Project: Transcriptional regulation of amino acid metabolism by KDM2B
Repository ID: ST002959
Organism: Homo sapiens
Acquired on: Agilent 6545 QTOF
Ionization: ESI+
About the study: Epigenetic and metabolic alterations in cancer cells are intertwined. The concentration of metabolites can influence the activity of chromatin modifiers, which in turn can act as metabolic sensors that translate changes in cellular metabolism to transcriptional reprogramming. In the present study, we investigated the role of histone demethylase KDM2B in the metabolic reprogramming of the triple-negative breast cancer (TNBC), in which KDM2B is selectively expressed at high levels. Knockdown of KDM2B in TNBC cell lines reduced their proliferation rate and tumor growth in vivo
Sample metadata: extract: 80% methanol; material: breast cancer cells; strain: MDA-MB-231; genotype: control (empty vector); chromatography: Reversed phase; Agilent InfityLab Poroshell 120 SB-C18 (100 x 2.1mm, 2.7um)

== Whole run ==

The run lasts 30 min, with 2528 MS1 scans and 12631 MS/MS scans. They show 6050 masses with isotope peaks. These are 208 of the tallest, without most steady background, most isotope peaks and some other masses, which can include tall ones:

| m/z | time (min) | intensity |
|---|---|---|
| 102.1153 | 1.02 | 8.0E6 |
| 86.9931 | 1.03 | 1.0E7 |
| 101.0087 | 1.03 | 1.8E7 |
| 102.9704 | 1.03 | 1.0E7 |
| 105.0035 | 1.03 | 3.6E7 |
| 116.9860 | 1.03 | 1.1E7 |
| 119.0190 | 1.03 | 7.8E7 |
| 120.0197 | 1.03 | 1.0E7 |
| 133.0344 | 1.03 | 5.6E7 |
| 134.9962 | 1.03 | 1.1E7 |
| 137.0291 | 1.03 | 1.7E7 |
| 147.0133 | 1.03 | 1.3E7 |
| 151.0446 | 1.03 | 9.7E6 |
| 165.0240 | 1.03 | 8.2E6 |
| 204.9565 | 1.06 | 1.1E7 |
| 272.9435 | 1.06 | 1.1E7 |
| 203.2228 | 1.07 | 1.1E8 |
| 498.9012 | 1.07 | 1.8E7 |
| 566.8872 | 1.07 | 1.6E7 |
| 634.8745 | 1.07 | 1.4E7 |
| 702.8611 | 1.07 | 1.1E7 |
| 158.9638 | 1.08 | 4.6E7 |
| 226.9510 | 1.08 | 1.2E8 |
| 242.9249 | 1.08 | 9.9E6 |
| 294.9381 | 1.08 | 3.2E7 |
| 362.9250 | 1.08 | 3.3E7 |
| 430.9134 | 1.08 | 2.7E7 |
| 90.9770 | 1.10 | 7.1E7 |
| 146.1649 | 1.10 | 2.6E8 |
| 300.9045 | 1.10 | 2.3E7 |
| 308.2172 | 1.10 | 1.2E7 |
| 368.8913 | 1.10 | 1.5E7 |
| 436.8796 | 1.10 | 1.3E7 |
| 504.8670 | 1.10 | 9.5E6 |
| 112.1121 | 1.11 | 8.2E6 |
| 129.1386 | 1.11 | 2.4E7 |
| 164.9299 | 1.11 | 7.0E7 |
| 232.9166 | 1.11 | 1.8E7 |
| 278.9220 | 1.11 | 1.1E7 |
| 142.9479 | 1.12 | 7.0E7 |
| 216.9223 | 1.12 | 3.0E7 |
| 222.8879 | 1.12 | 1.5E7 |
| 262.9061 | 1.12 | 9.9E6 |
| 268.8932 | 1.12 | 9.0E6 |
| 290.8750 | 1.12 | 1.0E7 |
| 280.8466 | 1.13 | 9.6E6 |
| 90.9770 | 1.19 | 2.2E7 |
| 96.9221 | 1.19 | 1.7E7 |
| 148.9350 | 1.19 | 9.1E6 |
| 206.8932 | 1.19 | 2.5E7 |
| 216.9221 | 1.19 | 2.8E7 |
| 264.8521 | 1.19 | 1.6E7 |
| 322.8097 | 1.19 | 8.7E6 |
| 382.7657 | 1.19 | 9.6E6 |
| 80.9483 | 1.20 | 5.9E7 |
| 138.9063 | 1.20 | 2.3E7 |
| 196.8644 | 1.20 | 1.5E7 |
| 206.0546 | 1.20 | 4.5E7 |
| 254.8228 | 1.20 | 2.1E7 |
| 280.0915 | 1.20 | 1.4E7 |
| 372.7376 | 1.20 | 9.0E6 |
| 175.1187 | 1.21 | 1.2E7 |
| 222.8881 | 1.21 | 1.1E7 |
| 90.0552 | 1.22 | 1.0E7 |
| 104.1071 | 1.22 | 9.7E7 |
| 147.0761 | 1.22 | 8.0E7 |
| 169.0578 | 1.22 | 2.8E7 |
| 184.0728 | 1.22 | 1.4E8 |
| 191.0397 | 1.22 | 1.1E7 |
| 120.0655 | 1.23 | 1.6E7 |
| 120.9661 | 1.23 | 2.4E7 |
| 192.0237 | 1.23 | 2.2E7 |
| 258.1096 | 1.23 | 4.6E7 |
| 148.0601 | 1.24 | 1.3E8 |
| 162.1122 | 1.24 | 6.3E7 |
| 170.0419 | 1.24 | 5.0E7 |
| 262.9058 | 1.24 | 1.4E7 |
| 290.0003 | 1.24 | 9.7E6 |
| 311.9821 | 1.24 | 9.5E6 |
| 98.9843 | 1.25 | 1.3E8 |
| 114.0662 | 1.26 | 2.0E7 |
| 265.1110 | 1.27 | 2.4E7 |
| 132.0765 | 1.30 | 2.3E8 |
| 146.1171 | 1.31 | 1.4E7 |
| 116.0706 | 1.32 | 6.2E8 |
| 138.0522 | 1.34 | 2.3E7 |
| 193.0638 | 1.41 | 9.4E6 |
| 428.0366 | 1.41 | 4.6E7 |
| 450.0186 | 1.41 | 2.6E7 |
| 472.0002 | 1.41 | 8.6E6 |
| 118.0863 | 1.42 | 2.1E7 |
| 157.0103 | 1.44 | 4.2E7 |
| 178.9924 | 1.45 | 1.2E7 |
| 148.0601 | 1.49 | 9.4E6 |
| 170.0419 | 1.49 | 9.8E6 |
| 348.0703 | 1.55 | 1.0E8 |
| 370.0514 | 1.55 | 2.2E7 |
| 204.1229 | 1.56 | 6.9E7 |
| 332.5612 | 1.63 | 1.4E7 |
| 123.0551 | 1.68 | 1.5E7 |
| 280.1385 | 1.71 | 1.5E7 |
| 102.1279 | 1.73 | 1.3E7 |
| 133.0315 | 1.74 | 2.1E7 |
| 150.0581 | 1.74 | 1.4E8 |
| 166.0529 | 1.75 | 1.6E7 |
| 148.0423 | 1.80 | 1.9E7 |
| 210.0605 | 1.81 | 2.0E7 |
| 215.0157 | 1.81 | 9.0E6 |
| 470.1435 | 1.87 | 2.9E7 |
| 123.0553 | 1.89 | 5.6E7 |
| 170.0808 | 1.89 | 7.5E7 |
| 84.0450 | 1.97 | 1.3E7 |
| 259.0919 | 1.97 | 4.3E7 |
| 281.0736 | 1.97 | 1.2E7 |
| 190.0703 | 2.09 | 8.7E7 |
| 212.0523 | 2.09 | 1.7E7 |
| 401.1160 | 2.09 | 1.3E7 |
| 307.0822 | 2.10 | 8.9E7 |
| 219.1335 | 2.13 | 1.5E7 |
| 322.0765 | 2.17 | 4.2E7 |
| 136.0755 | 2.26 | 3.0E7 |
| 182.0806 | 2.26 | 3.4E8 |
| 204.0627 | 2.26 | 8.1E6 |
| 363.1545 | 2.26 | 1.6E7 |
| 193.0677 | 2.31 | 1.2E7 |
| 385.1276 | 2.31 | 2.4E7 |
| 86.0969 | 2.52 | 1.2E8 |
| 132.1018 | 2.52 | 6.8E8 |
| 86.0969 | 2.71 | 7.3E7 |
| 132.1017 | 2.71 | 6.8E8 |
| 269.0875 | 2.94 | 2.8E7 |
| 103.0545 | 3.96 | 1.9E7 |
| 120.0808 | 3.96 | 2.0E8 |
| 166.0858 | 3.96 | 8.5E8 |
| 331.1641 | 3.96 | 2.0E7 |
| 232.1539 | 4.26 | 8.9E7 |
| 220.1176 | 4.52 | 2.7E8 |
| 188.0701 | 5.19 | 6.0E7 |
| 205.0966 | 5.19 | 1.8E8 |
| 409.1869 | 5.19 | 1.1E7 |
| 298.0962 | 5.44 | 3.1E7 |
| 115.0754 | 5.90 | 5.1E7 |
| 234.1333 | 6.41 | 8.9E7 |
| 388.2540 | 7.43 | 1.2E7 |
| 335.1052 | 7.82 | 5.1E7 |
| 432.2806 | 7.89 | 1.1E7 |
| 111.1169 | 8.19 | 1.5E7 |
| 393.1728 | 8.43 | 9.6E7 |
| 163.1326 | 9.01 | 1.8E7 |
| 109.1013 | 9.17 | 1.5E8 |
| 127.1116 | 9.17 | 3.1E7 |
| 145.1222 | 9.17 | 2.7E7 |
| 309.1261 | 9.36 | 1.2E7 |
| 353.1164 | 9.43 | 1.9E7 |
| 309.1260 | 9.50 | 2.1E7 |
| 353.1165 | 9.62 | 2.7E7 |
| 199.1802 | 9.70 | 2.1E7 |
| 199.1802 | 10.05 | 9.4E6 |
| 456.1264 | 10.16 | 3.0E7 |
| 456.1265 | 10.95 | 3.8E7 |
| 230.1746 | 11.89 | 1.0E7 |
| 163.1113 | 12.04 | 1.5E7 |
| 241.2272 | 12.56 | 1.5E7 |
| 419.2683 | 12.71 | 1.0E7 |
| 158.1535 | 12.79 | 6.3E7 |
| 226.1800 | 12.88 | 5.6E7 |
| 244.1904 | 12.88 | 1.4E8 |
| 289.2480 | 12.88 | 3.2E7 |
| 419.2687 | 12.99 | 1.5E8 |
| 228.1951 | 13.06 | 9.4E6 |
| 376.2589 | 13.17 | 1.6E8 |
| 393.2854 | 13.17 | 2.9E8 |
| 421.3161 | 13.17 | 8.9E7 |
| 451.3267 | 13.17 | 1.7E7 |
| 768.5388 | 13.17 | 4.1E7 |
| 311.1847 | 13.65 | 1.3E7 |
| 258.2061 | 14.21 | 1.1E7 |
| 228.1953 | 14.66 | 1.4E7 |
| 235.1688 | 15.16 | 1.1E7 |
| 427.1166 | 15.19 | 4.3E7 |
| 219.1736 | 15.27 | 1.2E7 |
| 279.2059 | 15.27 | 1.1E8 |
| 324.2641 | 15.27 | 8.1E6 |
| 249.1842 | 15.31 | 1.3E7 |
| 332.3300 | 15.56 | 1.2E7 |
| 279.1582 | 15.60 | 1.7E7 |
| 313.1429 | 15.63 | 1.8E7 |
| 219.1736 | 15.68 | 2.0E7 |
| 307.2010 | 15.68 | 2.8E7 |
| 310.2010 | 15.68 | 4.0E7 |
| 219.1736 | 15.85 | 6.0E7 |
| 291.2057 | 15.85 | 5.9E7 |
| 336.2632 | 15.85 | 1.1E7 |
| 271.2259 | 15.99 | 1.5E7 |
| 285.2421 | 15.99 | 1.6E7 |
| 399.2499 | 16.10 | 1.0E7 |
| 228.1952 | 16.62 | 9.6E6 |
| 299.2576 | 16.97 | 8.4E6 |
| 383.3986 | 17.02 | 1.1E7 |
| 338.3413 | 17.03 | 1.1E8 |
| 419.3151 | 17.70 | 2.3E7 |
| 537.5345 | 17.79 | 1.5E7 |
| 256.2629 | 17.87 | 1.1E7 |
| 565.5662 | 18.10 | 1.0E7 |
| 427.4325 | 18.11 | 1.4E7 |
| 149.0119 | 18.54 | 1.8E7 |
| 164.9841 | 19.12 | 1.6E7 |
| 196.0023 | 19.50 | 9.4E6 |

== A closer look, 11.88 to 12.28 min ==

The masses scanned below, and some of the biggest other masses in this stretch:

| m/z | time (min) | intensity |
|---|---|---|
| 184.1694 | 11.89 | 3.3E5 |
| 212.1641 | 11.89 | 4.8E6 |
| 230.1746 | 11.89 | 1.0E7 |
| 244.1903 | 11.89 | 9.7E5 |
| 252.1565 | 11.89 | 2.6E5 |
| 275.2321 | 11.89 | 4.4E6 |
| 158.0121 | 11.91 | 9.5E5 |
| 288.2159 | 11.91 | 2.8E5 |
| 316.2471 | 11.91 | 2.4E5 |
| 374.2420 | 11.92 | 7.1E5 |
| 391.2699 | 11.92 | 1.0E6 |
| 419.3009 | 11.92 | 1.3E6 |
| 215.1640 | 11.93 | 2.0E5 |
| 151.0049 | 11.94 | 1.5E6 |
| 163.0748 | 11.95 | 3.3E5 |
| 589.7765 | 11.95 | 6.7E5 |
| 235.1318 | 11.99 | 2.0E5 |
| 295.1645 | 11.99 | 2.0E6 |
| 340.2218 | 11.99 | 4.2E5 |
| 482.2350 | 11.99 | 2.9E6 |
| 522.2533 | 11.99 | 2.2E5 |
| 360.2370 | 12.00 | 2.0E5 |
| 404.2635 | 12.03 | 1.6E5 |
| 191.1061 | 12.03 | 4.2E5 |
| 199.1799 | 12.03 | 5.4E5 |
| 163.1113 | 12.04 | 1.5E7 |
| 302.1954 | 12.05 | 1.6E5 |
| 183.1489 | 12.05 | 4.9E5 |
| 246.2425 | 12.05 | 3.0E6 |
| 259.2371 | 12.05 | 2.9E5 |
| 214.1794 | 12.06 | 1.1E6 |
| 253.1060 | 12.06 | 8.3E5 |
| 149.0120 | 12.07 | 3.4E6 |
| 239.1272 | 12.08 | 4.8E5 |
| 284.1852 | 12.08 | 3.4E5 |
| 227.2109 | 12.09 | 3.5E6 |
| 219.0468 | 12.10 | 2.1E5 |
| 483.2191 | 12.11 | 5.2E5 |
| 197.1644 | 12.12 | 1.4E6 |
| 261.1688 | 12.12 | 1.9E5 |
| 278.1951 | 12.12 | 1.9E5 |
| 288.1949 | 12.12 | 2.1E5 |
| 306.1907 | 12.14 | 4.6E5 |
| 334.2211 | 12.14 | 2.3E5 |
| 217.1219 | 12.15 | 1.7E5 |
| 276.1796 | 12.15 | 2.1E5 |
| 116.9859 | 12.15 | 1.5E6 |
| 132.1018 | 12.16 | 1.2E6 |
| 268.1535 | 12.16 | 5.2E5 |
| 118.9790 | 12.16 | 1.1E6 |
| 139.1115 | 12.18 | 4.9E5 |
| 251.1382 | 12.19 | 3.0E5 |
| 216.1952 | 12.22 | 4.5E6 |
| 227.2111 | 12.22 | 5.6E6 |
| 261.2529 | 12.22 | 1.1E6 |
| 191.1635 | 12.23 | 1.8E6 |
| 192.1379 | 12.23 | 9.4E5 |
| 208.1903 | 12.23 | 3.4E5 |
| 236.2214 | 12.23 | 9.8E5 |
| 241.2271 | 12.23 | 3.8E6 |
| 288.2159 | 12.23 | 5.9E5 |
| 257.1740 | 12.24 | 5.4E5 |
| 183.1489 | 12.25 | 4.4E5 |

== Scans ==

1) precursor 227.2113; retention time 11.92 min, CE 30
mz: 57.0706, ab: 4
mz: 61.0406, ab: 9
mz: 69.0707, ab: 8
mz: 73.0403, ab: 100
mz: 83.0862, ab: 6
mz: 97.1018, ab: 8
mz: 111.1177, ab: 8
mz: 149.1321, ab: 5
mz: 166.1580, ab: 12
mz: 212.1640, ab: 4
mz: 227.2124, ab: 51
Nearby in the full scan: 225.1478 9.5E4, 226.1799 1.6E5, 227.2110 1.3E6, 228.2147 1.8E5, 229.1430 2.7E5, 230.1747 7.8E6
Composition C13H27N2O+; not identified further. Estimated probability 0.99.
Peaks: 227.2124: C13H27N2O+ (precursor); 149.1321: C11H17+; 111.1177: C8H15+ (C5H12N2O lost); 97.1018: C7H13+ (C6H14N2O lost); 83.0862: C6H11+ (C7H16N2O lost); 73.0403: C2H5N2O+ (C11H22 lost); 69.0707: C5H9+ (C8H18N2O lost); 57.0706: C4H9+ (C9H18N2O lost)

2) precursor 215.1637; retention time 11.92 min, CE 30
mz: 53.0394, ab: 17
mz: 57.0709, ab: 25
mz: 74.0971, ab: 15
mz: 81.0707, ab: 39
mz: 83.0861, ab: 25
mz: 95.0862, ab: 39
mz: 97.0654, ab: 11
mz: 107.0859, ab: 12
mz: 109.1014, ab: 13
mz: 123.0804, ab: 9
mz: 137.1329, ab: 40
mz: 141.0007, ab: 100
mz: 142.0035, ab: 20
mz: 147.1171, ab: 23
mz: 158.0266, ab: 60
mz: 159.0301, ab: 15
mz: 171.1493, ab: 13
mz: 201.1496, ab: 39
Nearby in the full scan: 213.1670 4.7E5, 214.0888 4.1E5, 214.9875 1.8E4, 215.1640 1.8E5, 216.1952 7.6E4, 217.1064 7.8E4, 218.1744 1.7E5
Likely formula C12H22O3 ([M+H]+, ion C12H23O3+). Estimated probability 0.93.
Peaks: 201.1496: C11H21O3+ (CH2 lost); 147.1171: C11H15+; 137.1329: C10H17+ (C2H6O3 lost); 109.1014: C8H13+ (C4H10O3 lost); 107.0859: C8H11+; 97.0654: C6H9O+ (C6H14O2 lost); 95.0862: C7H11+ (C5H12O3 lost); 83.0861: C6H11+ (C6H12O3 lost); 81.0707: C6H9+ (C6H14O3 lost); 57.0709: C4H9+ (C8H14O3 lost); 53.0394: C4H5+ (C8H18O3 lost)

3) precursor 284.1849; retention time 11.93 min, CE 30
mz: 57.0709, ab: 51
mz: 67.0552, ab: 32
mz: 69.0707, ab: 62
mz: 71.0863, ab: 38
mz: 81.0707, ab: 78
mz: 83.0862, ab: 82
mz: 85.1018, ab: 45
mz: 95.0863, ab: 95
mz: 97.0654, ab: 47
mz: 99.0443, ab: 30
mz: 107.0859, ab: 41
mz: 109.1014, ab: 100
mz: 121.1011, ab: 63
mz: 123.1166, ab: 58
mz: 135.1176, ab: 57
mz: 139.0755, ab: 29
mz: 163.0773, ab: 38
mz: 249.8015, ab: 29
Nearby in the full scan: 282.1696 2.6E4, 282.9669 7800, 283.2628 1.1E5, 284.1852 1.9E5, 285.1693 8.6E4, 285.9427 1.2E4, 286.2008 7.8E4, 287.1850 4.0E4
Likely formula C15H22O4 ([M+NH4]+, ion C15H26NO4+). Estimated probability 0.79.
Peaks: 139.0755: C8H11O2+ (C7H15NO2 lost); 135.1176: C10H15+ (C5H11NO4 lost); 123.1166: C9H15+ (C6H11NO4 lost); 121.1011: C9H13+ (C6H13NO4 lost); 109.1014: C8H13+ (C7H13NO4 lost); 107.0859: C8H11+ (C7H15NO4 lost); 99.0443: C5H7O2+ (C10H19NO2 lost); 97.0654: C6H9O+ (C9H17NO3 lost); 95.0863: C7H11+ (C8H15NO4 lost); 85.1018: C6H13+ (C9H13NO4 lost); 83.0862: C6H11+; 81.0707: C6H9+; 71.0863: C5H11+; 69.0707: C5H9+; 67.0552: C5H7+; 57.0709: C4H9+
Possible structures for C15H22O4 [M+NH4]+ (probability): 3-hydroxy-4-(2-hydroxy-6-methylheptan-2-yl)benzoic acid, CC(C)CCCC(C)(O)c1ccc(C(=O)O)cc1O (0.16); none of these (0.84)

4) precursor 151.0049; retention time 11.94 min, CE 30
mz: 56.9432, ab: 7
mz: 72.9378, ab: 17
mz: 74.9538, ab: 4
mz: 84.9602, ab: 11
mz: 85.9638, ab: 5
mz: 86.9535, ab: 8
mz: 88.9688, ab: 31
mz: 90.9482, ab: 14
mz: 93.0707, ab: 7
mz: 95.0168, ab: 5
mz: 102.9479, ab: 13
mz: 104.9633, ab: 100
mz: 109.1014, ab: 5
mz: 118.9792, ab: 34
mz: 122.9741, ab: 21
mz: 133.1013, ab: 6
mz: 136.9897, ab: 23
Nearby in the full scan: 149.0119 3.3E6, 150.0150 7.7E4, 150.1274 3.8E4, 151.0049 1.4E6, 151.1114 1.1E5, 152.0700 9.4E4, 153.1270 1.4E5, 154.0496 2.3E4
Reads as inorganic or metal-containing ion. Estimated probability 0.80.

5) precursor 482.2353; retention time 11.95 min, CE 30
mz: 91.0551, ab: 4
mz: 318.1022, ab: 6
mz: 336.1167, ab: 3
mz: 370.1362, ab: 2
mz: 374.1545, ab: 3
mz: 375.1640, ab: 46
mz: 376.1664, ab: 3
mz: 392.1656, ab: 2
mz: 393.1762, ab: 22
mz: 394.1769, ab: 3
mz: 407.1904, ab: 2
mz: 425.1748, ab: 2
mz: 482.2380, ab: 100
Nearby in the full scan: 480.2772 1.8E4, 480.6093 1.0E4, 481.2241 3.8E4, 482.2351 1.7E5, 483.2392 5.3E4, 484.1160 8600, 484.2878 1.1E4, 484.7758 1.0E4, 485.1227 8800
Best ion formula, uncertain: C26H30F2N5O2+. Estimated probability 0.61.
Peaks: 482.2380: C26H30F2N5O2+ (precursor); 407.1904: C23H24FN4O2+ (C3H6FN lost); 393.1762: C22H21F2N5+•; 370.1362: C20H18F2N3O2+ (C6H12N2 lost)
Possible structures for C26H29F2N5O2 [M+H]+ (probability): CC1CN(c2c(F)c(N)c3c(=O)c(C(=O)NCc4ccccc4)cn(C4CC4)c3c2F)CC(C)N1 (in silico) (0.16); none of these (0.84)

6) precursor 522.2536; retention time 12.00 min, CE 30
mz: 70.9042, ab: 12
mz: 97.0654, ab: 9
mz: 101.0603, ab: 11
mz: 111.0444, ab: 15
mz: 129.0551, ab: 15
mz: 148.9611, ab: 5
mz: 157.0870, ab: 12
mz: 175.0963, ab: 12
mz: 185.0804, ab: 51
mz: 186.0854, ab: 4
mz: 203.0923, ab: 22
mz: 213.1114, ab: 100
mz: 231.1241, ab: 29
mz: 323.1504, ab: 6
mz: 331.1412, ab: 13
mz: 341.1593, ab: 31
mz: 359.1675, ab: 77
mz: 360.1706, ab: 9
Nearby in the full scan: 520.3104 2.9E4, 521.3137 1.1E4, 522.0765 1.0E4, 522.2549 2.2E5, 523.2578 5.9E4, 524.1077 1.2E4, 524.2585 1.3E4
Composition C23H40NO12+; not identified further.

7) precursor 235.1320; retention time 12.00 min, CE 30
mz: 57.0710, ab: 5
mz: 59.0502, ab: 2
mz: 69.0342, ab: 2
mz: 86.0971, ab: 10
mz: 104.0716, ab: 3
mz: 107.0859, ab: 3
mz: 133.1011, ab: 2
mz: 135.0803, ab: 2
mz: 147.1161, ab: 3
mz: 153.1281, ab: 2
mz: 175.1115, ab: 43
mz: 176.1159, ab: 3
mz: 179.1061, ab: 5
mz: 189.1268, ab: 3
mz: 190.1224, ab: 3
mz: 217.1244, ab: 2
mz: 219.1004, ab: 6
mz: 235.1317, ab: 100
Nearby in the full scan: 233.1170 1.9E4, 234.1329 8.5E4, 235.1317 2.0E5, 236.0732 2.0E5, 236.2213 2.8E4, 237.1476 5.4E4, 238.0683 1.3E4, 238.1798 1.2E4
Losses from the precursor: C2H4O2 to 175.1115. Low-mass fragments fit 107.0859 C8H11+, 86.0971 C5H12N+. Commonly read as 86.0971 (leucine or isoleucine immonium), though other structures fit.

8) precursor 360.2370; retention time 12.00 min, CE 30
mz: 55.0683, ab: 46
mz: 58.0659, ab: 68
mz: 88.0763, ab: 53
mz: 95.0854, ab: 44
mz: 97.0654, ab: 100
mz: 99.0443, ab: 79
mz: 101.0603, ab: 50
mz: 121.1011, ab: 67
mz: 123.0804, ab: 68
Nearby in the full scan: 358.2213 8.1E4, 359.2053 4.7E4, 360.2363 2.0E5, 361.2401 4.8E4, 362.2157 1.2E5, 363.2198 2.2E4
Best ion formula, uncertain: C18H34NO6+. Estimated probability 0.68.
Peaks: 123.0804: C8H11O+; 121.1011: C9H13+; 101.0603: C5H9O2+; 99.0443: C5H7O2+; 97.0654: C6H9O+; 95.0854: C7H11+; 88.0763: C4H10NO+; 58.0659: C3H8N+
Possible structures (probability): COC(CN(C)C(=O)C1=CC(C(C)C)CC(OCCCCO)O1)OC as [M+H]+ (0.13); Pteridic acid D, CC(C=CC(=O)O)C1OC2(CC(O)C(C)C(C)O2)C(C)C(O)C1C as [M+NH4]+ (0.04); none of these (0.83)

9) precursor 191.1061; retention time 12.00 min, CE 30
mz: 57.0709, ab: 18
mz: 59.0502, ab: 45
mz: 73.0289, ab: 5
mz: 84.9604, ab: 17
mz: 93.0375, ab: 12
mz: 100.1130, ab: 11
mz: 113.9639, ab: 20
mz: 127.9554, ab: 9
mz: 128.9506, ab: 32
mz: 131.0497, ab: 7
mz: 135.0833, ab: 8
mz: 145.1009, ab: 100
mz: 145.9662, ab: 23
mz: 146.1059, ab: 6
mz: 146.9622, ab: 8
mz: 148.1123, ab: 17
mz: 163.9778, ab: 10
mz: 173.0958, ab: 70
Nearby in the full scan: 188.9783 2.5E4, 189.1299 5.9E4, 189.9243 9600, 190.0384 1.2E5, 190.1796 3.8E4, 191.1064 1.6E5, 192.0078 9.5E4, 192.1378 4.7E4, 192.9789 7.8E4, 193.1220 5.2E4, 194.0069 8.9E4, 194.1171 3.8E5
Composition C12H15O2+; not identified further. Estimated probability 1.00.
Peaks: 173.0958: C12H13O+ (H2O lost); 145.1009: C11H13+ (CH2O2 lost); 131.0497: C9H7O+ (C3H8O lost); 73.0289: C3H5O2+ (C9H10 lost); 59.0502: C3H7O+ (C9H8O lost); 57.0709: C4H9+ (C8H6O2 lost)
Possible structures for C12H14O2 [M+H]+ (probability): Butylphthalide, CCCCC1OC(=O)c2ccccc21 (0.26); 3,5-dimethyl-5-phenyloxolan-2-one, CC1CC(C)(c2ccccc2)OC1=O (0.05); 3-propan-2-yl-3,4-dihydroisochromen-1-one, CC(C)C1Cc2ccccc2C(=O)O1 (0.04); none of these (0.65)

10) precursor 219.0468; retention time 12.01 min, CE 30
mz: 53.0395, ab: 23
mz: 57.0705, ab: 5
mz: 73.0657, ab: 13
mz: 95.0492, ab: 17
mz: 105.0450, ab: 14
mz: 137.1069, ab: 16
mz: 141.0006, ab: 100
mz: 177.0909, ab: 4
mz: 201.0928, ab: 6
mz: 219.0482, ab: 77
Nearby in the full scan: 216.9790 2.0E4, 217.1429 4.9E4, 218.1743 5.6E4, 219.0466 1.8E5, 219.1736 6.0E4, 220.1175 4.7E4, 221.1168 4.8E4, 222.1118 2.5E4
[M+H]+ of C12H10O2S: Diphenylsulfone, O=S(=O)(c1ccccc1)c1ccccc1. Estimated probability 0.90. Class: Benzene and substituted derivatives.
Peaks: 219.0482: C12H11O2S+ (precursor); 141.0006: C6H5O2S+ (*S(=O)(=O)c1ccccc1); 95.0492: C6H7O+ (C6H4OS lost); 53.0395: C4H5+ (C8H6O2S lost)
Possible structures for C12H10O2S [M+H]+ (probability): Diphenylsulfone, O=S(=O)(c1ccccc1)c1ccccc1 (0.90); none of these (0.10)

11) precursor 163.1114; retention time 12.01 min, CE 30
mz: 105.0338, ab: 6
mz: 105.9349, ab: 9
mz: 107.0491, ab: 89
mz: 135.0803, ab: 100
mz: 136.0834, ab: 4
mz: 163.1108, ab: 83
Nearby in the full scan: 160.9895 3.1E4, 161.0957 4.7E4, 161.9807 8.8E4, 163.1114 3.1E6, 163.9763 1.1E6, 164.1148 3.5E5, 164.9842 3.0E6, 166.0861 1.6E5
Reads as inorganic or metal-containing ion. A better scan would help confirm this. Estimated probability 0.78.

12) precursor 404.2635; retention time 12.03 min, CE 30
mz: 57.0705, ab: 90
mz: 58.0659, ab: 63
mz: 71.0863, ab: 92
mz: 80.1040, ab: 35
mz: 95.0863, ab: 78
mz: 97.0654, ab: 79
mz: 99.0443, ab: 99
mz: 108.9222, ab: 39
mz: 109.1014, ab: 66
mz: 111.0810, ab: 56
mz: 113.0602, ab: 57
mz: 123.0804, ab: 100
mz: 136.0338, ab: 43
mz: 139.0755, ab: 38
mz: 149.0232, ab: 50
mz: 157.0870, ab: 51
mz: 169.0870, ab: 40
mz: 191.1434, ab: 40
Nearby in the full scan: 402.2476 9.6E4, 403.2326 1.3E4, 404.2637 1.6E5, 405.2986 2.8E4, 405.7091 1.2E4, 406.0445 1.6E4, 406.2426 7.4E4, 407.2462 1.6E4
Best ion formula, uncertain: C20H38NO7+. The call may need more than this one scan. Estimated probability 0.67.
Peaks: 191.1434: C13H19O+; 169.0870: C9H13O3+; 157.0870: C8H13O3+; 149.0232: C8H5O3+; 139.0755: C8H11O2+; 123.0804: C8H11O+; 113.0602: C6H9O2+; 111.0810: C7H11O+; 109.1014: C8H13+; 99.0443: C5H7O2+; 97.0654: C6H9O+; 95.0863: C7H11+; 71.0863: C5H11+; 57.0705: C4H9+

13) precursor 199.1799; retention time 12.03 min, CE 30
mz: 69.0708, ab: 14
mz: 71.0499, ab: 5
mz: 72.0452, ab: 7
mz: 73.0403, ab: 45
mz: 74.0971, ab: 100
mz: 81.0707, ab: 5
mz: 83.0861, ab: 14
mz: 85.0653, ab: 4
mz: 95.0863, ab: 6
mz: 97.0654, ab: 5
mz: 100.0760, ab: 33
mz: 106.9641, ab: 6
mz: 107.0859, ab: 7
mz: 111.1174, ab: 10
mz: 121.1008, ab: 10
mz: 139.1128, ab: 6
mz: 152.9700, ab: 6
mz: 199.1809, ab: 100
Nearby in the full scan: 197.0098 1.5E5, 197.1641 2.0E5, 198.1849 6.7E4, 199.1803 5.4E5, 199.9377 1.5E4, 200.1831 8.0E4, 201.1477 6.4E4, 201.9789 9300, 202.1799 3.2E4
Likely formula C11H22N2O ([M+H]+, ion C11H23N2O+). Estimated probability 0.91.
Peaks: 199.1809: C11H23N2O+ (precursor); 139.1128: C9H15O+ (C2H8N2 lost); 121.1008: C9H13+; 111.1174: C8H15+ (C3H8N2O lost); 107.0859: C8H11+; 100.0760: C5H10NO+ (C6H13N lost); 97.0654: C6H9O+ (C5H14N2 lost); 95.0863: C7H11+ (C4H12N2O lost); 85.0653: C5H9O+ (C6H14N2 lost); 83.0861: C6H11+ (C5H12N2O lost); 81.0707: C6H9+ (C5H14N2O lost); 74.0971: C4H12N+ (C7H11NO lost); 73.0403: C2H5N2O+ (C9H18 lost); 72.0452: C3H6NO+ (C8H17N lost); 71.0499: C4H7O+ (C7H16N2 lost); 69.0708: C5H9+ (C6H14N2O lost)
Possible structures for C11H22N2O [M+H]+ (probability): 3-cyclohexyl-1,1-diethylurea, CCN(CC)C(=O)NC1CCCCC1 (0.10); none of these (0.90)

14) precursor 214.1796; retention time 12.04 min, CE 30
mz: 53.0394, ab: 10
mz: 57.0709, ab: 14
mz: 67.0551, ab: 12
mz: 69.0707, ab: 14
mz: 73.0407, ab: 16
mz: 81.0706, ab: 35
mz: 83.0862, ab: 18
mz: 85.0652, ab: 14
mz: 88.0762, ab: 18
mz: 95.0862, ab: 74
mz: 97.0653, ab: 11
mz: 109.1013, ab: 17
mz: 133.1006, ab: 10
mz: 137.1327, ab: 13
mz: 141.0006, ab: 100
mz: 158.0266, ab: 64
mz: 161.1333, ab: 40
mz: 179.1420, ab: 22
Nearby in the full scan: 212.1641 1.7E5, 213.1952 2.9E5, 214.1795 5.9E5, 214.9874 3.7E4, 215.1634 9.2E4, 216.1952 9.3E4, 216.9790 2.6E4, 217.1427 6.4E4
Likely formula C12H20O2 ([M+NH4]+, ion C12H24NO2+). Estimated probability 0.89.
Peaks: 161.1333: C12H17+ (2 H2O + NH3 lost); 137.1327: C10H17+ (C2H7NO2 lost); 109.1013: C8H13+ (C4H11NO2 lost); 97.0653: C6H9O+ (C6H15NO lost); 95.0862: C7H11+ (C5H13NO2 lost); 85.0652: C5H9O+ (C7H15NO lost); 83.0862: C6H11+ (C6H13NO2 lost); 81.0706: C6H9+ (C6H15NO2 lost); 69.0707: C5H9+ (C7H15NO2 lost); 67.0551: C5H7+ (C7H17NO2 lost); 57.0709: C4H9+ (C8H15NO2 lost); 53.0394: C4H5+ (C8H19NO2 lost)

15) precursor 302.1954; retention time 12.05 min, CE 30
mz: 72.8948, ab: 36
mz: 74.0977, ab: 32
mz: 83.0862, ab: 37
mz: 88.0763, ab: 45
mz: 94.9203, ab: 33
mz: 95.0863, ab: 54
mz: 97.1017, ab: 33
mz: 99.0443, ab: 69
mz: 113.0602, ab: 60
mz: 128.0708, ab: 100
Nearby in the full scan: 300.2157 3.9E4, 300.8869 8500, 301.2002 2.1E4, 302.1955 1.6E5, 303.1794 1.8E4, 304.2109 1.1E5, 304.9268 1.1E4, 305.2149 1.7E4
Composition C15H28NO5+; not identified further. Estimated probability 0.94.
Peaks: 128.0708: C6H10NO2+ (C9H18O3 lost); 113.0602: C6H9O2+ (C9H19NO3 lost); 99.0443: C5H7O2+; 97.1017: C7H13+; 95.0863: C7H11+; 88.0763: C4H10NO+; 83.0862: C6H11+
Possible structures for C15H27NO5 [M+H]+ (probability): Asp-C11:0, CCCCCCCCCCC(=O)NC(CC(=O)O)C(=O)O (in silico) (0.09); Glu-C10:0, CCCCCCCCCC(=O)NC(CCC(=O)O)C(=O)O (0.04); none of these (0.87)

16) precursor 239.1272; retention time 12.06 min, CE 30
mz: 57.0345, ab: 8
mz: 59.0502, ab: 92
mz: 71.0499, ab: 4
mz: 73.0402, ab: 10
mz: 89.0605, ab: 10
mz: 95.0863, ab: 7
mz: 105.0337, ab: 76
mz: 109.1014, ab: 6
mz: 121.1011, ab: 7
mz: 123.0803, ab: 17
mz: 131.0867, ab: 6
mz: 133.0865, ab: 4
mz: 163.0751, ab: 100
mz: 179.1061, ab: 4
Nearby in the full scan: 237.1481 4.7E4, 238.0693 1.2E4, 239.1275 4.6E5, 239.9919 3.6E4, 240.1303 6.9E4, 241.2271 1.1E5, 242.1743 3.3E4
Likely formula C13H18O4 ([M+H]+, ion C13H19O4+). Estimated probability 0.96. Class: Benzene and substituted derivatives.
Peaks: 163.0751: C10H11O2+ (C3H8O2 lost); 133.0865: C6H13O3+ (C7H6O lost); 131.0867: C10H11+ (C3H8O4 lost); 123.0803: C8H11O+ (C5H8O3 lost); 121.1011: C9H13+ (C4H6O4 lost); 109.1014: C8H13+ (C5H6O4 lost); 105.0337: C7H5O+ (C6H14O3 lost); 95.0863: C7H11+ (C6H8O4 lost); 89.0605: C4H9O2+ (C9H10O2 lost); 71.0499: C4H7O+ (C9H12O3 lost); 59.0502: C3H7O+ (C10H12O3 lost); 57.0345: C3H5O+ (C10H14O3 lost)
Possible structures for C13H18O4 [M+H]+ (probability): 1-(2-hydroxypropoxy)propan-2-yl benzoate, CC(O)COCC(C)OC(=O)c1ccccc1 (0.10); none of these (0.90)

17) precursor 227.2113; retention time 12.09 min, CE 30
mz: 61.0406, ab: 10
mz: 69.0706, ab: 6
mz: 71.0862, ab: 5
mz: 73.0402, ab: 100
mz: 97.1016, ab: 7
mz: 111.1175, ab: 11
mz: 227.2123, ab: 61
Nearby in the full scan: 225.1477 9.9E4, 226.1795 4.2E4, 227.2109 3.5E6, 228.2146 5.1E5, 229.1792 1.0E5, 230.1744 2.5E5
Likely formula C13H26N2O ([M+H]+, ion C13H27N2O+). Estimated probability 0.70.
Peaks: 227.2123: C13H27N2O+ (precursor); 111.1175: C8H15+ (C5H12N2O lost); 97.1016: C7H13+ (C6H14N2O lost); 73.0402: C2H5N2O+ (C11H22 lost); 71.0862: C5H11+ (C8H16N2O lost); 69.0706: C5H9+ (C8H18N2O lost)

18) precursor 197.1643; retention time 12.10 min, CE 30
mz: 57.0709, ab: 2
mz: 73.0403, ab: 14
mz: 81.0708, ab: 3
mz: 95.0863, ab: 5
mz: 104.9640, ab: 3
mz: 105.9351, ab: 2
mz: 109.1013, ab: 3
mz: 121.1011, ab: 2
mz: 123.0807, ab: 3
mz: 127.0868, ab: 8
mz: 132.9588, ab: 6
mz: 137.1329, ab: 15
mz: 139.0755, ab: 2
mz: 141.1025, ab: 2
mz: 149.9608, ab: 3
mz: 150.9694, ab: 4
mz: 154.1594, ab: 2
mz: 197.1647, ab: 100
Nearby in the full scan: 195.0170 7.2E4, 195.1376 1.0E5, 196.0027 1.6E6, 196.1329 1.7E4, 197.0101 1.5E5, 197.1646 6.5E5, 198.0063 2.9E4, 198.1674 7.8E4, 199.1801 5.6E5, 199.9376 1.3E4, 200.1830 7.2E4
Likely formula C11H20N2O ([M+H]+, ion C11H21N2O+). Estimated probability 0.93.
Peaks: 197.1647: C11H21N2O+ (precursor); 154.1594: C10H20N+ (HNCO lost); 141.1025: C7H13N2O+ (C4H8 lost); 137.1329: C10H17+ (CH4N2O lost); 127.0868: C6H11N2O+ (C5H10 lost); 123.0807: C8H11O+ (C3H10N2 lost); 121.1011: C9H13+ (C2H8N2O lost); 109.1013: C8H13+ (C3H8N2O lost); 95.0863: C7H11+ (C4H10N2O lost); 81.0708: C6H9+ (C5H12N2O lost); 73.0403: C2H5N2O+ (C9H16 lost); 57.0709: C4H9+ (C7H12N2O lost)
Possible structures for C11H20N2O [M+H]+ (probability): CC(C)=CCCC(C)=CCNC(N)=O (in silico) (0.06); 7,7,9-trimethyl-1-oxa-3-azaspiro[4.5]dec-2-en-2-amine, CC1CC(C)(C)CC2(CN=C(N)O2)C1 (0.05); none of these (0.89)

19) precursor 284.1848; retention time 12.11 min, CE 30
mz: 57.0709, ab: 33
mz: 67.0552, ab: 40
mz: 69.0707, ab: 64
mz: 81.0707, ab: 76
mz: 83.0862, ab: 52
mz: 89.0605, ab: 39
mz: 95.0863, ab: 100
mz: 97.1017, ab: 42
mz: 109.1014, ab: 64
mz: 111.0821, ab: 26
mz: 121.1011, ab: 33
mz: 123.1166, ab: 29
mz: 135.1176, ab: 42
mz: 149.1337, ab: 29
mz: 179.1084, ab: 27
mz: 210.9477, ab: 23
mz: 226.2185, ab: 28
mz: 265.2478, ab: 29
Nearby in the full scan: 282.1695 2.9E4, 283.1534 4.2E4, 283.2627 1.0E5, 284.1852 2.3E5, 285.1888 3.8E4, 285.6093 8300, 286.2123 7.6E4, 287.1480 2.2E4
Likely formula C15H22O4 ([M+NH4]+, ion C15H26NO4+). Estimated probability 0.94.
Peaks: 149.1337: C11H17+ (C4H9NO4 lost); 135.1176: C10H15+ (C5H11NO4 lost); 123.1166: C9H15+ (C6H11NO4 lost); 121.1011: C9H13+ (C6H13NO4 lost); 109.1014: C8H13+ (C7H13NO4 lost); 97.1017: C7H13+ (C8H13NO4 lost); 95.0863: C7H11+ (C8H15NO4 lost); 83.0862: C6H11+; 81.0707: C6H9+; 69.0707: C5H9+; 67.0552: C5H7+; 57.0709: C4H9+

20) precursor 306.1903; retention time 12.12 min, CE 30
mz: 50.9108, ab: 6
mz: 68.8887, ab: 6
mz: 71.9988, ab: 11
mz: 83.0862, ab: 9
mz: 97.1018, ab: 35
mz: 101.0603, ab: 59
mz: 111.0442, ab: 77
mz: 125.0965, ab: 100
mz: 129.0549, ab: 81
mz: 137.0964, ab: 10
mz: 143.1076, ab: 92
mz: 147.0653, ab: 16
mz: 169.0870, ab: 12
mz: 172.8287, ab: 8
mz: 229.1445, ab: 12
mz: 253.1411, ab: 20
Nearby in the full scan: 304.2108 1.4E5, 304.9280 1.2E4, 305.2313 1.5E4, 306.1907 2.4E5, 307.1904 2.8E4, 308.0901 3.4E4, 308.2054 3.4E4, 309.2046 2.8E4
Composition C14H28NO6+; not identified further. Estimated probability 1.00.
Peaks: 229.1445: C12H21O4+ (C2H7NO2 lost); 147.0653: C6H11O4+ (C8H17NO2 lost); 143.1076: C8H15O2+ (C6H13NO4 lost); 137.0964: C9H13O+; 129.0549: C6H9O3+ (C8H19NO3 lost); 125.0965: C8H13O+ (C6H15NO5 lost); 111.0442: C6H7O2+; 101.0603: C5H9O2+; 97.1018: C7H13+; 83.0862: C6H11+

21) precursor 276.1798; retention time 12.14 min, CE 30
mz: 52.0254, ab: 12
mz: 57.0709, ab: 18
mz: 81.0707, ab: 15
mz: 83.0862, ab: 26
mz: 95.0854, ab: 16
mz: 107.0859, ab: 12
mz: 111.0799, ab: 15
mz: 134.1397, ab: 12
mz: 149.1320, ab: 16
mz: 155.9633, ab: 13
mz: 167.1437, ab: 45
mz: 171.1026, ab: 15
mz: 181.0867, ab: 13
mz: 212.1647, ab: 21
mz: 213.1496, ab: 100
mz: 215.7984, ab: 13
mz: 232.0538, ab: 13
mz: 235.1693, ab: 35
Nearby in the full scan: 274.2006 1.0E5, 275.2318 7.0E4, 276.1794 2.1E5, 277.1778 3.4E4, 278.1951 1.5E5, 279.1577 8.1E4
Composition C13H26NO5+; not identified further. Estimated probability 0.94.
Peaks: 213.1496: C12H21O3+ (CH5NO2 lost); 212.1647: C12H22NO2+ (CH2O2 + H2O lost); 181.0867: C10H13O3+; 171.1026: C9H15O3+ (C4H11NO2 lost); 167.1437: C11H19O+ (C2H7NO4 lost); 149.1320: C11H17+; 111.0799: C7H11O+ (C6H15NO4 lost); 107.0859: C8H11+; 95.0854: C7H11+ (C6H15NO5 lost); 83.0862: C6H11+ (C7H15NO5 lost); 81.0707: C6H9+ (C7H17NO5 lost); 57.0709: C4H9+

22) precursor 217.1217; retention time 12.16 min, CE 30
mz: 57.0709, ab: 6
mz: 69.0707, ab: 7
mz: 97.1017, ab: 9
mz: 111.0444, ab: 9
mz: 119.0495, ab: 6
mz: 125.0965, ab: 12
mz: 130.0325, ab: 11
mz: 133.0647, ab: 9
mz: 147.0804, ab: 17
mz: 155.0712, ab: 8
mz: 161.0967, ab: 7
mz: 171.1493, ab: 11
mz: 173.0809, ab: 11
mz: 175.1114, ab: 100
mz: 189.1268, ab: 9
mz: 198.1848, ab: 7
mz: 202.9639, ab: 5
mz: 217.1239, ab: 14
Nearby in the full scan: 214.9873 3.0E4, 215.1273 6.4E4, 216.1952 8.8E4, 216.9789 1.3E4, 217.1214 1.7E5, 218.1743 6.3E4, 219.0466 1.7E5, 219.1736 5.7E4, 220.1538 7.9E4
Composition C14H17O2+; not identified further. Estimated probability 0.98.
Peaks: 217.1239: C14H17O2+ (precursor); 175.1114: C12H15O+ (C2H2O lost); 161.0967: C11H13O+ (C3H4O lost); 147.0804: C10H11O+ (C4H6O lost); 133.0647: C9H9O+ (C5H8O lost); 125.0965: C8H13O+ (C6H4O lost); 119.0495: C8H7O+ (C6H10O lost); 111.0444: C6H7O2+ (C8H10 lost); 97.1017: C7H13+ (C7H4O2 lost); 69.0707: C5H9+ (C9H8O2 lost); 57.0709: C4H9+ (C10H8O2 lost)

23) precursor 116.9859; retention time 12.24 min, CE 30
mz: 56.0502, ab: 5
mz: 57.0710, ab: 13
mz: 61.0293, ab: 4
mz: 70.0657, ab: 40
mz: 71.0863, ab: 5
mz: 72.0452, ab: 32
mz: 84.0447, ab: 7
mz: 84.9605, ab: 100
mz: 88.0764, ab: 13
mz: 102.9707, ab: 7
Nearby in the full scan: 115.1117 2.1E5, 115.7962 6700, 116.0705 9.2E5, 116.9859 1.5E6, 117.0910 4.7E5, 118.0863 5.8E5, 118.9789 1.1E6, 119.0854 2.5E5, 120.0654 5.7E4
Losses from the precursor: CH4O to 84.9605.

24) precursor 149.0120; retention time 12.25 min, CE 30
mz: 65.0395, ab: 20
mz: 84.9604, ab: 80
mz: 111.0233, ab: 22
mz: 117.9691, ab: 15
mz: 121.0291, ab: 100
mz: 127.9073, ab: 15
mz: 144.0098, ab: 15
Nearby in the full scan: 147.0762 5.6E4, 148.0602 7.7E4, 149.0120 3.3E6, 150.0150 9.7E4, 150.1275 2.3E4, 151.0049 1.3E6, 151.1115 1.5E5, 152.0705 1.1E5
Reads as inorganic or metal-containing ion. A better scan would help confirm this. Estimated probability 0.78.

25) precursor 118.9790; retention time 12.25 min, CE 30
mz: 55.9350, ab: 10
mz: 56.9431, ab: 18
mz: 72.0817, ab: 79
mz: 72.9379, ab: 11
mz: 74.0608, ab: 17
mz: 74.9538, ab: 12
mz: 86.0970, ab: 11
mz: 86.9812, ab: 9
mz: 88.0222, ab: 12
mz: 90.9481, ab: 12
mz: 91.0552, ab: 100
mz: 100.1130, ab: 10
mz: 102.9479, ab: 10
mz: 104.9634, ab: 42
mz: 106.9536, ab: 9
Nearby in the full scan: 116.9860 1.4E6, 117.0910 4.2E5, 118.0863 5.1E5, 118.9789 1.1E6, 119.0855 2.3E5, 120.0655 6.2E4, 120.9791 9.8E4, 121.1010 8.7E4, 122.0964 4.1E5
Reads as inorganic or metal-containing ion. A better scan would help confirm this. Estimated probability 0.78.

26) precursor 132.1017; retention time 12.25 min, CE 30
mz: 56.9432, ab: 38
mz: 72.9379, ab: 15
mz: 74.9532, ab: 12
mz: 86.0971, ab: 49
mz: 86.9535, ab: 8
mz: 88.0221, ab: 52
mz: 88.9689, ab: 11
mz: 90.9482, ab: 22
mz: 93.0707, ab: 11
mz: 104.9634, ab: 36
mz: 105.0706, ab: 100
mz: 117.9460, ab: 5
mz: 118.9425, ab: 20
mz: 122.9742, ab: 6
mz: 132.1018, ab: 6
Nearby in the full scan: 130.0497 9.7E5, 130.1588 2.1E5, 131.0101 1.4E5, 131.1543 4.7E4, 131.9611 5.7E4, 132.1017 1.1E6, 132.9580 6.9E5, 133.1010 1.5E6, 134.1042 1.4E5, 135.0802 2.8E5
Composition C6H14NO2+; not identified further. Much of the strong signal is not assigned to this ion.

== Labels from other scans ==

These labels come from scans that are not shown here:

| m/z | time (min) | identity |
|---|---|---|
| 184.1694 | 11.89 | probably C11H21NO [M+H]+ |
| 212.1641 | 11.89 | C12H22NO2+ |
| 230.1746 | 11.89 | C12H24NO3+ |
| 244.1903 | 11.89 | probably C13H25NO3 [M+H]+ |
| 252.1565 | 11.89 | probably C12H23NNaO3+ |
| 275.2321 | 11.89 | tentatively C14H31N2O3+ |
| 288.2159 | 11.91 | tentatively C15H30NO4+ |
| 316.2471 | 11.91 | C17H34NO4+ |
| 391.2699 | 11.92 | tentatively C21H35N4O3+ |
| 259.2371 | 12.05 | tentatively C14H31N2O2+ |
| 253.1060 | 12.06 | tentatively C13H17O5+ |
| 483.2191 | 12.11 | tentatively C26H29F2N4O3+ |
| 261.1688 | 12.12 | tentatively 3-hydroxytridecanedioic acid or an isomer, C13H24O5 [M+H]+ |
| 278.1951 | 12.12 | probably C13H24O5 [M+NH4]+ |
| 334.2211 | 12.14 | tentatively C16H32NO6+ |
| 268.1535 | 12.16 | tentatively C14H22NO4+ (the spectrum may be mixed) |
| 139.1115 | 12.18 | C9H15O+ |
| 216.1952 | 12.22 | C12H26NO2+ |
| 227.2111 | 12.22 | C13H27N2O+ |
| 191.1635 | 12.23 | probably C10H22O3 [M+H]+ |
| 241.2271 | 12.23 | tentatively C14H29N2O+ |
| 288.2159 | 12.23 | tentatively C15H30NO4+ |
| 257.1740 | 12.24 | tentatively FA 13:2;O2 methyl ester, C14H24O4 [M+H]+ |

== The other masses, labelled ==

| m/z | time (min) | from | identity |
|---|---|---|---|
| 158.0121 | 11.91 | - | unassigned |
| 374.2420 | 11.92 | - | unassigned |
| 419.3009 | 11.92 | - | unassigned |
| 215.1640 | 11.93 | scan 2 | probably C12H22O3 [M+H]+ |
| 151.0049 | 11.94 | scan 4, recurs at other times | probably an inorganic or metal-containing ion (perhaps background, or a peak's tail) |
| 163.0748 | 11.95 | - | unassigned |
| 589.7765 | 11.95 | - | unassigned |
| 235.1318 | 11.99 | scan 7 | unassigned |
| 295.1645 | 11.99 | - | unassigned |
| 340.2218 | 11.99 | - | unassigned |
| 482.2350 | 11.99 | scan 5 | tentatively C26H30F2N5O2+ |
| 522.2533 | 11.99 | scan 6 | probably C23H40NO12+ |
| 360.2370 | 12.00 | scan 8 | tentatively C18H34NO6+ |
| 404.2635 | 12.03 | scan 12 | tentatively C20H38NO7+ |
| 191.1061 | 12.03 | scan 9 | C12H15O2+ |
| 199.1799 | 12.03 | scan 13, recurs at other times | probably C11H22N2O [M+H]+ (perhaps background, or a peak's tail) |
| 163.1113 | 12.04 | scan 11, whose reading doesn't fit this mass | unassigned |
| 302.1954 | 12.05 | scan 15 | C15H28NO5+ |
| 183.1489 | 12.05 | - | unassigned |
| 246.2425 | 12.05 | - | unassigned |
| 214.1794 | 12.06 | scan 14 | probably C12H20O2 [M+NH4]+ |
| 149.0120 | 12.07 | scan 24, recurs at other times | probably an inorganic or metal-containing ion (perhaps background, or a peak's tail) |
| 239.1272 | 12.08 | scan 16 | probably C13H18O4 [M+H]+ |
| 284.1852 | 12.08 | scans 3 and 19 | probably C15H22O4 [M+NH4]+ |
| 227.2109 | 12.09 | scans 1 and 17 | probably C13H26N2O [M+H]+ |
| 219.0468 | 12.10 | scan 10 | Diphenylsulfone, C12H10O2S [M+H]+, usually a lab contaminant |
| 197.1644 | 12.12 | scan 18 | probably C11H20N2O [M+H]+ |
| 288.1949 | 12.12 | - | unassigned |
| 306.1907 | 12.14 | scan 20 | C14H28NO6+ |
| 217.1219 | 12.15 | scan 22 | C14H17O2+ |
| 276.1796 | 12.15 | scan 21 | C13H26NO5+ |
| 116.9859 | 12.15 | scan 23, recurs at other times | unassigned (perhaps background, or a peak's tail) |
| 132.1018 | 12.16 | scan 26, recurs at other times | probably C6H14NO2+ (the spectrum may be mixed) (perhaps background, or a peak's tail) |
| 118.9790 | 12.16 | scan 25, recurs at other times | probably an inorganic or metal-containing ion (perhaps background, or a peak's tail) |
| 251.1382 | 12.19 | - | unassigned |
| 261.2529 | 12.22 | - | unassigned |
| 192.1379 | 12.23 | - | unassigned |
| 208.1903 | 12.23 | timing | probably [M+NH4]+ of the molecule that gives 191.1635 (C10H22O3) |
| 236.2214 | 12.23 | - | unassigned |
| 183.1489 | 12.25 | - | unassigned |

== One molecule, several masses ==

- At 12.23 min, 2 masses probably come from one molecule, C10H22O3: 191.1635 [M+H]+ and 208.1903 [M+NH4]+.